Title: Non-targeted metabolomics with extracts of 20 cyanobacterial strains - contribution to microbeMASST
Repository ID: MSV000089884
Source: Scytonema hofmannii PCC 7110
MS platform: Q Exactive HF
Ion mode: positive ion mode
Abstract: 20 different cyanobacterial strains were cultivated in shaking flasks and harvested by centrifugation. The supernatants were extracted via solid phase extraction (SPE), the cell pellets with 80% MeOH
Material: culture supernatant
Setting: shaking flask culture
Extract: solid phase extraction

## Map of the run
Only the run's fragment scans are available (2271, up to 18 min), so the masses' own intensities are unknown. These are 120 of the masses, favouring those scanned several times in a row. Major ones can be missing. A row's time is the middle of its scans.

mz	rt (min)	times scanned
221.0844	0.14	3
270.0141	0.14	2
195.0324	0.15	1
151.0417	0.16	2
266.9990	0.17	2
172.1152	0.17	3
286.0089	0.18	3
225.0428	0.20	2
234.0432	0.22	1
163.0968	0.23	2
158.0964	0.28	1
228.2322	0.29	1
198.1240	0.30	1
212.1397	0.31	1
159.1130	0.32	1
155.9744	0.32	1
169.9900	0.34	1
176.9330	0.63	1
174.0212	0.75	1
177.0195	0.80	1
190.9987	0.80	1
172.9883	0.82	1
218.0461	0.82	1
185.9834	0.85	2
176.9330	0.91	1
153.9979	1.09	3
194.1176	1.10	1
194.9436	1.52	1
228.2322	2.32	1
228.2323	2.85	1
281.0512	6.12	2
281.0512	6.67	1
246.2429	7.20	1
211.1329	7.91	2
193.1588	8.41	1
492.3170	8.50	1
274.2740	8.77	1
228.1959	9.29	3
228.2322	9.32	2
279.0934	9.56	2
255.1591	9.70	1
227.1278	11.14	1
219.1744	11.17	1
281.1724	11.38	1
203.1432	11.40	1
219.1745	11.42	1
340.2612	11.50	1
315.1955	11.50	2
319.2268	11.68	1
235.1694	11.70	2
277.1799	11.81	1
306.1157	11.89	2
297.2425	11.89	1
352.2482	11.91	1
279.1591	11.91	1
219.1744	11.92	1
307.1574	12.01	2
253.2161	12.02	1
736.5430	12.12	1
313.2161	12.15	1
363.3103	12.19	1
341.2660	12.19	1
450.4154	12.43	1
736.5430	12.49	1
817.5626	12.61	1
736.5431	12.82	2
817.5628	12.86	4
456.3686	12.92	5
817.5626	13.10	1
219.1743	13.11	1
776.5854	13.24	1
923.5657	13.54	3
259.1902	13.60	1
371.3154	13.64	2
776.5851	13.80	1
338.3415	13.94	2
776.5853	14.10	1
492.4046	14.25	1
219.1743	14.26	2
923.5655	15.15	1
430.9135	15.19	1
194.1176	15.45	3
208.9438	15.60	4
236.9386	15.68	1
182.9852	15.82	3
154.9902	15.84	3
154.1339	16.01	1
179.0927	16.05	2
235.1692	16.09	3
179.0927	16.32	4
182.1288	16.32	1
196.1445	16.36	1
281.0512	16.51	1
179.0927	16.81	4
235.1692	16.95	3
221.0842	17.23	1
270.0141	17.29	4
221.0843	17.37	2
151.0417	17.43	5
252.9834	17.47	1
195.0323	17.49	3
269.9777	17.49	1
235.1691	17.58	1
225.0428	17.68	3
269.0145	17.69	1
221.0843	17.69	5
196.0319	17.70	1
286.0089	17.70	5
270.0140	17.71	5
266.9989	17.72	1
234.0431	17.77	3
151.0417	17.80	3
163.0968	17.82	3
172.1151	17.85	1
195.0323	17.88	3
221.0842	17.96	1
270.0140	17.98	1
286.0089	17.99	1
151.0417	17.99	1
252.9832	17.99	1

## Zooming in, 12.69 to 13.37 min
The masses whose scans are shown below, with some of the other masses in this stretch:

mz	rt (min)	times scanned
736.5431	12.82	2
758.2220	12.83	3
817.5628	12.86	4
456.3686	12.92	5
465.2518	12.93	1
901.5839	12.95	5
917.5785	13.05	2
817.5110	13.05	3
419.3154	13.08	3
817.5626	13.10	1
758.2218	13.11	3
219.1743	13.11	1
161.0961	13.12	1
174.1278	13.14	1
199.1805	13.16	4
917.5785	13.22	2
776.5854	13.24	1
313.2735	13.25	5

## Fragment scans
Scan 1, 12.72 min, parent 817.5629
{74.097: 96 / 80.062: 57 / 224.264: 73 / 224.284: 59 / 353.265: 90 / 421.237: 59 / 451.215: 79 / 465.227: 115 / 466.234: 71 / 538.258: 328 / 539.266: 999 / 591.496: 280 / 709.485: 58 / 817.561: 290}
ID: Fragments with one fitting formula: 74.097 C4H12N+.

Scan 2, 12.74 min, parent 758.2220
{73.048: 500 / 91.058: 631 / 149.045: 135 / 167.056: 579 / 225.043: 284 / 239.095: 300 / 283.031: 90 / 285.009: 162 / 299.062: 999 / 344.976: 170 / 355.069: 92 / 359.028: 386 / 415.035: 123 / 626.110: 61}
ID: Reads as siloxane background ion. Confidence 0.95.

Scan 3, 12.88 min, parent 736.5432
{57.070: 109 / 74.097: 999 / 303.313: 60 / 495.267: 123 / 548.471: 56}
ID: Fragments with one fitting formula: 74.097 C4H12N+, 57.070 C4H9+.

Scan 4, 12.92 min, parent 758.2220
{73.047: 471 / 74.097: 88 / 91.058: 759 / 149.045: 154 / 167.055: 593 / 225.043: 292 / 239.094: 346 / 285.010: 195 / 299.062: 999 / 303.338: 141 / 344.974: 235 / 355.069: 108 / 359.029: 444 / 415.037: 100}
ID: Reads as siloxane background ion. Confidence 0.95.

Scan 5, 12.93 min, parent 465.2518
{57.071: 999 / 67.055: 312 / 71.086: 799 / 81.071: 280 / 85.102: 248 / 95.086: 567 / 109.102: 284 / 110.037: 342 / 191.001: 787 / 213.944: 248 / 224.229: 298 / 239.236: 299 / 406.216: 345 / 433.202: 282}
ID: Fragments with one fitting formula: 109.102 C8H13+, 95.086 C7H11+, 85.102 C6H13+.

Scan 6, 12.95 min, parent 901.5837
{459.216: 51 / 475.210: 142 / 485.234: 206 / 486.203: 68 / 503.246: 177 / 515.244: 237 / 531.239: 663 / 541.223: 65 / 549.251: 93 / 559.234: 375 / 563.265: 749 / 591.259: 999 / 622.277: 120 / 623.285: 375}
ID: Likely formula C56H76N4O6 ([M+H]+, ion C56H77N4O6+). Confidence 0.94. Likely class: Tetrapyrroles and derivatives.
Peak formulas, by exact mass: m/z 563.265 C34H35N4O4+; m/z 559.234 C34H31N4O4+; m/z 549.251 C33H33N4O4+; m/z 531.239 C30H33N3O6+•; m/z 503.246 C32H31N4O2+; m/z 486.203 C28H28N3O5+; m/z 475.210 C27H29N3O5+•

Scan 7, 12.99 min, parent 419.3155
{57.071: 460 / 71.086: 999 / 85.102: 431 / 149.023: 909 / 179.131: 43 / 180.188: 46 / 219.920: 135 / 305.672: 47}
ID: Fragments with one fitting formula: 149.023 C8H5O3+, 85.102 C6H13+, 71.086 C5H11+. Often a marker: 149.023 (phthalate); isomers are possible.

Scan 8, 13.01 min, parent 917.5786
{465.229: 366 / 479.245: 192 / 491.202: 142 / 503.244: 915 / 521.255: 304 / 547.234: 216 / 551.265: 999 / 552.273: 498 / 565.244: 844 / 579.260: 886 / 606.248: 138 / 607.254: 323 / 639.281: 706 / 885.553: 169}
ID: Tentative composition C56H77N4O7+. Confidence 0.54.
Peak formulas, by exact mass: m/z 885.553 C55H73N4O6+; m/z 639.281 C36H39N4O7+; m/z 606.248 C35H34N4O6+•; m/z 579.260 C34H35N4O5+; m/z 565.244 C33H33N4O5+; m/z 552.273 C30H38N3O7+; m/z 551.265 C33H35N4O4+; m/z 547.234 C33H31N4O4+; m/z 491.202 C36H27O2+
Structure candidates for C56H76N4O7 [M+H]+, most likely first: 0.27 C=Cc1c(C)c2cc3nc(c4c5nc(cc6[nH]c(cc1[nH]2)c(C)c6CC)C(C)=C5C(=O)OC4(OC)C(=O)OC)C(CCC(=O)OCC=C(C)CCCC(C)CCCC(C)CCCC(C)C)C3C; 0.04 C=Cc1c2[nH]c(c1C)C=C1N=C(C(=C(O)C(=O)OC)C3=NC(=CC4=NC(=C2)C(C)=C4CC)C(C)=C3C(=O)OC)C(CCC(=O)OCC=C(C)CCCC(C)CCCC(C)CCCC(C)C)C1C; 0.69 not listed

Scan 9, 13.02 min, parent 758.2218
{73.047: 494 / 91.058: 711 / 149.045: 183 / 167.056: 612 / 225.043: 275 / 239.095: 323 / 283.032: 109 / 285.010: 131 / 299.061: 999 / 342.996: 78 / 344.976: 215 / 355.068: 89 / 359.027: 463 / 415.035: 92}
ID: Reads as siloxane background ion. Confidence 0.95.

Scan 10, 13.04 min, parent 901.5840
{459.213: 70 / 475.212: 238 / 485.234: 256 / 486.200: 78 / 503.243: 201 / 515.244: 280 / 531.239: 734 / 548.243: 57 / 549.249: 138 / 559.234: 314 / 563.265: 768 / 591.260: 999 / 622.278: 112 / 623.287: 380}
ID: Likely formula C56H76N4O6 ([M+H]+, ion C56H77N4O6+). Confidence 0.94. Likely class: Tetrapyrroles and derivatives.
Peak formulas, by exact mass: m/z 623.287 C36H39N4O6+; m/z 622.278 C36H38N4O6+•; m/z 591.260 C35H35N4O5+; m/z 563.265 C34H35N4O4+; m/z 559.234 C34H31N4O4+; m/z 549.249 C33H33N4O4+; m/z 531.239 C33H31N4O3+; m/z 503.243 C31H35O6+; m/z 475.212 C29H31O6+; m/z 459.213 C36H27+

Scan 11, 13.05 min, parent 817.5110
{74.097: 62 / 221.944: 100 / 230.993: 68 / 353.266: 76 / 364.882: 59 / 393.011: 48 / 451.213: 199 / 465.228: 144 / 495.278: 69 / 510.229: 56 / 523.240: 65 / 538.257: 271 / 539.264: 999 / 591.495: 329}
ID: The ion is C41H78NaO12S+. This ion alone may not settle the call. Much of the strong signal is not assigned to this ion.

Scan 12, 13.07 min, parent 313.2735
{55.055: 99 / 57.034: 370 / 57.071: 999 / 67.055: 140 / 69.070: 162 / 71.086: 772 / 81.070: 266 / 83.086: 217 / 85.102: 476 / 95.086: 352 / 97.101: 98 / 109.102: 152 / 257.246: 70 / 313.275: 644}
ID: Likely the lipid MG 16:0 (C19H38O4, [M+H-H2O]+). Confidence 0.84.
Peak formulas, by exact mass: m/z 313.275 C19H37O3+ (precursor); m/z 109.102 C8H13+; m/z 97.101 C7H13+; m/z 95.086 C7H11+; m/z 85.102 C6H13+; m/z 83.086 C6H11+; m/z 81.070 C6H9+; m/z 71.086 C5H11+; m/z 69.070 C5H9+; m/z 67.055 C5H7+; m/z 57.071 C4H9+; m/z 57.034 C3H5O+; m/z 55.055 C4H7+

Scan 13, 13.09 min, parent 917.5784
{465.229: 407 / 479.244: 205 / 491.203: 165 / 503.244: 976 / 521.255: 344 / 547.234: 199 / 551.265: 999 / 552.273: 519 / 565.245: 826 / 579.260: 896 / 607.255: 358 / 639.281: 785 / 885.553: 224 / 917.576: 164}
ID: Tentative composition C56H77N4O7+. Confidence 0.54.
Peak formulas, by exact mass: m/z 917.576 C56H77N4O7+ (precursor); m/z 885.553 C55H73N4O6+; m/z 639.281 C36H39N4O7+; m/z 607.255 C35H35N4O6+; m/z 579.260 C34H35N4O5+; m/z 565.245 C33H33N4O5+; m/z 552.273 C30H38N3O7+; m/z 551.265 C33H35N4O4+; m/z 547.234 C33H31N4O4+; m/z 491.203 C36H27O2+
Structure candidates for C56H76N4O7 [M+H]+, most likely first: 0.27 C=Cc1c(C)c2cc3nc(c4c5nc(cc6[nH]c(cc1[nH]2)c(C)c6CC)C(C)=C5C(=O)OC4(OC)C(=O)OC)C(CCC(=O)OCC=C(C)CCCC(C)CCCC(C)CCCC(C)C)C3C; 0.04 C=Cc1c2[nH]c(c1C)C=C1N=C(C(=C(O)C(=O)OC)C3=NC(=CC4=NC(=C2)C(C)=C4CC)C(C)=C3C(=O)OC)C(CCC(=O)OCC=C(C)CCCC(C)CCCC(C)CCCC(C)C)C1C; 0.69 not listed

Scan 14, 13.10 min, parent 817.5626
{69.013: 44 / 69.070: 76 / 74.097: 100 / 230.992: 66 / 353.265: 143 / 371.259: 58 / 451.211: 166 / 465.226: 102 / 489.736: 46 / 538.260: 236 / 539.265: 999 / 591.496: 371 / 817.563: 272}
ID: Fragments with one fitting formula: 74.097 C4H12N+, 69.070 C5H9+.

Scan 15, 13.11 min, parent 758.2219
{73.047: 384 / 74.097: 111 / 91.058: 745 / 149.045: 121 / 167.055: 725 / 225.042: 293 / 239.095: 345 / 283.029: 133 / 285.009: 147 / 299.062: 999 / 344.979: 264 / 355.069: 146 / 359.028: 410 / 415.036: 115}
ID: Reads as siloxane background ion. Confidence 0.95.

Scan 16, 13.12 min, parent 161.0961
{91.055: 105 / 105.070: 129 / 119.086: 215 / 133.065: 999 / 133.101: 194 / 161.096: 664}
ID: The ion is C11H13O+. Confidence 1.00.
Peak formulas, by exact mass: m/z 161.096 C11H13O+ (precursor); m/z 133.101 C10H13+; m/z 133.065 C9H9O+; m/z 119.086 C9H11+; m/z 105.070 C8H9+; m/z 91.055 C7H7+

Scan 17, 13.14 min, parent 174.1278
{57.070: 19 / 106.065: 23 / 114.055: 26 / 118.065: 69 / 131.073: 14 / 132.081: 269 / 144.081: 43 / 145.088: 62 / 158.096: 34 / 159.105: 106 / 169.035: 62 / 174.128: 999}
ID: Likely 2,2,4-Trimethyl-1,2-dihydroquinoline, CC1=CC(C)(C)Nc2ccccc21 (C12H15N, [M+H]+). Confidence 0.86. Likely class: Quinolines and derivatives.
Peak formulas, by exact mass: m/z 174.128 C12H16N+ (precursor); m/z 159.105 C11H13N+•; m/z 158.096 C11H12N+; m/z 145.088 C10H11N+•; m/z 144.081 C10H10N+; m/z 132.081 C9H10N+; m/z 118.065 C8H8N+; m/z 106.065 C7H8N+; m/z 57.070 C4H9+
Structure candidates for C12H15N [M+H]+, most likely first: 0.86 2,2,4-Trimethyl-1,2-dihydroquinoline, CC1=CC(C)(C)Nc2ccccc21; 0.14 not listed

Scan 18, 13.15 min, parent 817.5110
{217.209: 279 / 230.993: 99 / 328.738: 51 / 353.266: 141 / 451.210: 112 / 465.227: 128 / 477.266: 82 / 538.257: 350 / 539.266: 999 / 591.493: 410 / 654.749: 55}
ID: The ion is C41H78NaO12S+. This ion alone may not settle the call. Much of the strong signal is not assigned to this ion.

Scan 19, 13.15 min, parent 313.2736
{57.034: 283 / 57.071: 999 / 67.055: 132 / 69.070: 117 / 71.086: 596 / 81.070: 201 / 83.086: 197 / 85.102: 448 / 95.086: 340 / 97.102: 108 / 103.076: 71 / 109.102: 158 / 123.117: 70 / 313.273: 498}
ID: Likely the lipid MG 16:0 (C19H38O4, [M+H-H2O]+). Confidence 0.84.
Peak formulas, by exact mass: m/z 313.273 C19H37O3+ (precursor); m/z 123.117 C9H15+; m/z 109.102 C8H13+; m/z 103.076 C5H11O2+; m/z 97.102 C7H13+; m/z 95.086 C7H11+; m/z 85.102 C6H13+; m/z 83.086 C6H11+; m/z 81.070 C6H9+; m/z 71.086 C5H11+; m/z 69.070 C5H9+; m/z 67.055 C5H7+; m/z 57.071 C4H9+; m/z 57.034 C3H5O+

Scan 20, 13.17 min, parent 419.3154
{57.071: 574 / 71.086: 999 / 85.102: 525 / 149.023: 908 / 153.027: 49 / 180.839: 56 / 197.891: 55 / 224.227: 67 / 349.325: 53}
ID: Fragments with one fitting formula: 149.023 C8H5O3+, 85.102 C6H13+, 71.086 C5H11+. Often a marker: 149.023 (phthalate); isomers are possible.

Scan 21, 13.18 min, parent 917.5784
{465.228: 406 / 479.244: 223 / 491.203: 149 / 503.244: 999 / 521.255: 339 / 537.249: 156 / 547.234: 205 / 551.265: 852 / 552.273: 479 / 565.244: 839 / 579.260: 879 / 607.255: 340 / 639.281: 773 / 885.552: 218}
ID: Tentative composition C56H77N4O7+. Confidence 0.54.
Peak formulas, by exact mass: m/z 885.552 C55H73N4O6+; m/z 639.281 C36H39N4O7+; m/z 607.255 C35H35N4O6+; m/z 579.260 C34H35N4O5+; m/z 565.244 C33H33N4O5+; m/z 552.273 C30H38N3O7+; m/z 551.265 C33H35N4O4+; m/z 547.234 C33H31N4O4+; m/z 537.249 C32H33N4O4+; m/z 491.203 C36H27O2+
Structure candidates for C56H76N4O7 [M+H]+, most likely first: 0.27 C=Cc1c(C)c2cc3nc(c4c5nc(cc6[nH]c(cc1[nH]2)c(C)c6CC)C(C)=C5C(=O)OC4(OC)C(=O)OC)C(CCC(=O)OCC=C(C)CCCC(C)CCCC(C)CCCC(C)C)C3C; 0.04 C=Cc1c2[nH]c(c1C)C=C1N=C(C(=C(O)C(=O)OC)C3=NC(=CC4=NC(=C2)C(C)=C4CC)C(C)=C3C(=O)OC)C(CCC(=O)OCC=C(C)CCCC(C)CCCC(C)CCCC(C)C)C1C; 0.69 not listed

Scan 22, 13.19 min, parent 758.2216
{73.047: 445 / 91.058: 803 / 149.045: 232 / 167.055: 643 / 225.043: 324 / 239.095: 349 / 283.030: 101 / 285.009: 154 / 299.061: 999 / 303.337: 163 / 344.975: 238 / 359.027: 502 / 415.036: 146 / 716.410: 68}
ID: Reads as siloxane background ion. Confidence 0.95.

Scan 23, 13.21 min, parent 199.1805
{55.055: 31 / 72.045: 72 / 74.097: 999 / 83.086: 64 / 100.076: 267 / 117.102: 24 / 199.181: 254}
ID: Likely formula C11H22N2O ([M+H]+, ion C11H23N2O+). Confidence 0.96. Likely class: Organic carbonic acids and derivatives.
Peak formulas, by exact mass: m/z 199.181 C11H23N2O+ (precursor); m/z 100.076 C5H10NO+; m/z 83.086 C6H11+; m/z 74.097 C4H12N+; m/z 72.045 C3H6NO+
Structure candidates for C11H22N2O [M+H]+, most likely first: 0.20 3-cyclohexyl-1,1-diethylurea, CCN(CC)C(=O)NC1CCCCC1; 0.80 not listed

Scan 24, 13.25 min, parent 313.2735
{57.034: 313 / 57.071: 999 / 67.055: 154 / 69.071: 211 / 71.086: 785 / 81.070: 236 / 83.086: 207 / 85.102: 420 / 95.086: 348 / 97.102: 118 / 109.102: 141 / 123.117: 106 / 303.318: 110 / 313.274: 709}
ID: Likely the lipid MG 16:0 (C19H38O4, [M+H-H2O]+). Confidence 0.84.
Peak formulas, by exact mass: m/z 313.274 C19H37O3+ (precursor); m/z 123.117 C9H15+; m/z 109.102 C8H13+; m/z 97.102 C7H13+; m/z 95.086 C7H11+; m/z 85.102 C6H13+; m/z 83.086 C6H11+; m/z 81.070 C6H9+; m/z 71.086 C5H11+; m/z 69.071 C5H9+; m/z 67.055 C5H7+; m/z 57.071 C4H9+; m/z 57.034 C3H5O+

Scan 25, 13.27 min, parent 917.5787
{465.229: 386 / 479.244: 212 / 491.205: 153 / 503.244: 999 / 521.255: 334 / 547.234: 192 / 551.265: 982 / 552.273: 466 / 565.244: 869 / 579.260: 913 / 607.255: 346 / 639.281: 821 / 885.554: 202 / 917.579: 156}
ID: Tentative composition C56H77N4O7+. Confidence 0.54.
Peak formulas, by exact mass: m/z 917.579 C56H77N4O7+ (precursor); m/z 885.554 C55H73N4O6+; m/z 639.281 C36H39N4O7+; m/z 607.255 C35H35N4O6+; m/z 579.260 C34H35N4O5+; m/z 565.244 C33H33N4O5+; m/z 552.273 C30H38N3O7+; m/z 551.265 C33H35N4O4+; m/z 547.234 C33H31N4O4+; m/z 491.205 C27H29N3O6+•
Structure candidates for C56H76N4O7 [M+H]+, most likely first: 0.27 C=Cc1c(C)c2cc3nc(c4c5nc(cc6[nH]c(cc1[nH]2)c(C)c6CC)C(C)=C5C(=O)OC4(OC)C(=O)OC)C(CCC(=O)OCC=C(C)CCCC(C)CCCC(C)CCCC(C)C)C3C; 0.04 C=Cc1c2[nH]c(c1C)C=C1N=C(C(=C(O)C(=O)OC)C3=NC(=CC4=NC(=C2)C(C)=C4CC)C(C)=C3C(=O)OC)C(CCC(=O)OCC=C(C)CCCC(C)CCCC(C)CCCC(C)C)C1C; 0.69 not listed

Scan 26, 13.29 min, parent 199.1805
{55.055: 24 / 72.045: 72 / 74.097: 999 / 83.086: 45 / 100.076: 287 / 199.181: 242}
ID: Likely formula C11H22N2O ([M+H]+, ion C11H23N2O+). Confidence 0.96. Likely class: Organic carbonic acids and derivatives.
Peak formulas, by exact mass: m/z 199.181 C11H23N2O+ (precursor); m/z 100.076 C5H10NO+; m/z 83.086 C6H11+; m/z 74.097 C4H12N+; m/z 72.045 C3H6NO+
Structure candidates for C11H22N2O [M+H]+, most likely first: 0.20 3-cyclohexyl-1,1-diethylurea, CCN(CC)C(=O)NC1CCCCC1; 0.80 not listed

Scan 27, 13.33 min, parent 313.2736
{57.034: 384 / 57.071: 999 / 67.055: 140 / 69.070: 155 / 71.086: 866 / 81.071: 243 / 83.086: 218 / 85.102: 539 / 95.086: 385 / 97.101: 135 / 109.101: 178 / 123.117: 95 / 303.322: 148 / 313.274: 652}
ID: Likely the lipid MG 16:0 (C19H38O4, [M+H-H2O]+). Confidence 0.84.
Peak formulas, by exact mass: m/z 313.274 C19H37O3+ (precursor); m/z 123.117 C9H15+; m/z 109.101 C8H13+; m/z 97.101 C7H13+; m/z 95.086 C7H11+; m/z 85.102 C6H13+; m/z 83.086 C6H11+; m/z 81.071 C6H9+; m/z 71.086 C5H11+; m/z 69.070 C5H9+; m/z 67.055 C5H7+; m/z 57.071 C4H9+; m/z 57.034 C3H5O+

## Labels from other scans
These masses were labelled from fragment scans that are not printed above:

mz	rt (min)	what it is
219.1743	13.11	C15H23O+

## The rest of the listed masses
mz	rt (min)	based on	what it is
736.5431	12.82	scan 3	no label
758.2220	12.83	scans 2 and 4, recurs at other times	probably a siloxane background ion (perhaps background, or a peak's tail)
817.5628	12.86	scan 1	no label
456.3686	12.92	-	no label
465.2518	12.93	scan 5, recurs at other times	no label (perhaps background, or a peak's tail)
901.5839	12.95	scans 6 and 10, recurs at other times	probably C56H76N4O6 [M+H]+ (perhaps background, or a peak's tail)
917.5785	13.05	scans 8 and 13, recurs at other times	tentatively C56H77N4O7+ (perhaps background, or a peak's tail)
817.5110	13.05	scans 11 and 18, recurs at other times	probably C41H78NaO12S+ (the spectrum may be mixed) (perhaps background, or a peak's tail)
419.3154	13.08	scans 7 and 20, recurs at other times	no label (perhaps background, or a peak's tail)
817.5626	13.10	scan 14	no label
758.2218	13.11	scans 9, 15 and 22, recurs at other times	probably a siloxane background ion (perhaps background, or a peak's tail)
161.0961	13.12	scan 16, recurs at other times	C11H13O+ (perhaps background, or a peak's tail)
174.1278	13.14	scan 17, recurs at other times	likely 2,2,4-Trimethyl-1,2-dihydroquinoline, C12H15N [M+H]+, usually a lab contaminant (perhaps background, or a peak's tail)
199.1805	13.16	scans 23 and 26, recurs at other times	probably C11H22N2O [M+H]+ (perhaps background, or a peak's tail)
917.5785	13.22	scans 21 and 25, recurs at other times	tentatively C56H77N4O7+ (perhaps background, or a peak's tail)
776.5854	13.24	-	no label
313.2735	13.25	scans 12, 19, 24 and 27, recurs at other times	likely MG 16:0, C19H38O4 [M+H-H2O]+ (perhaps background, or a peak's tail)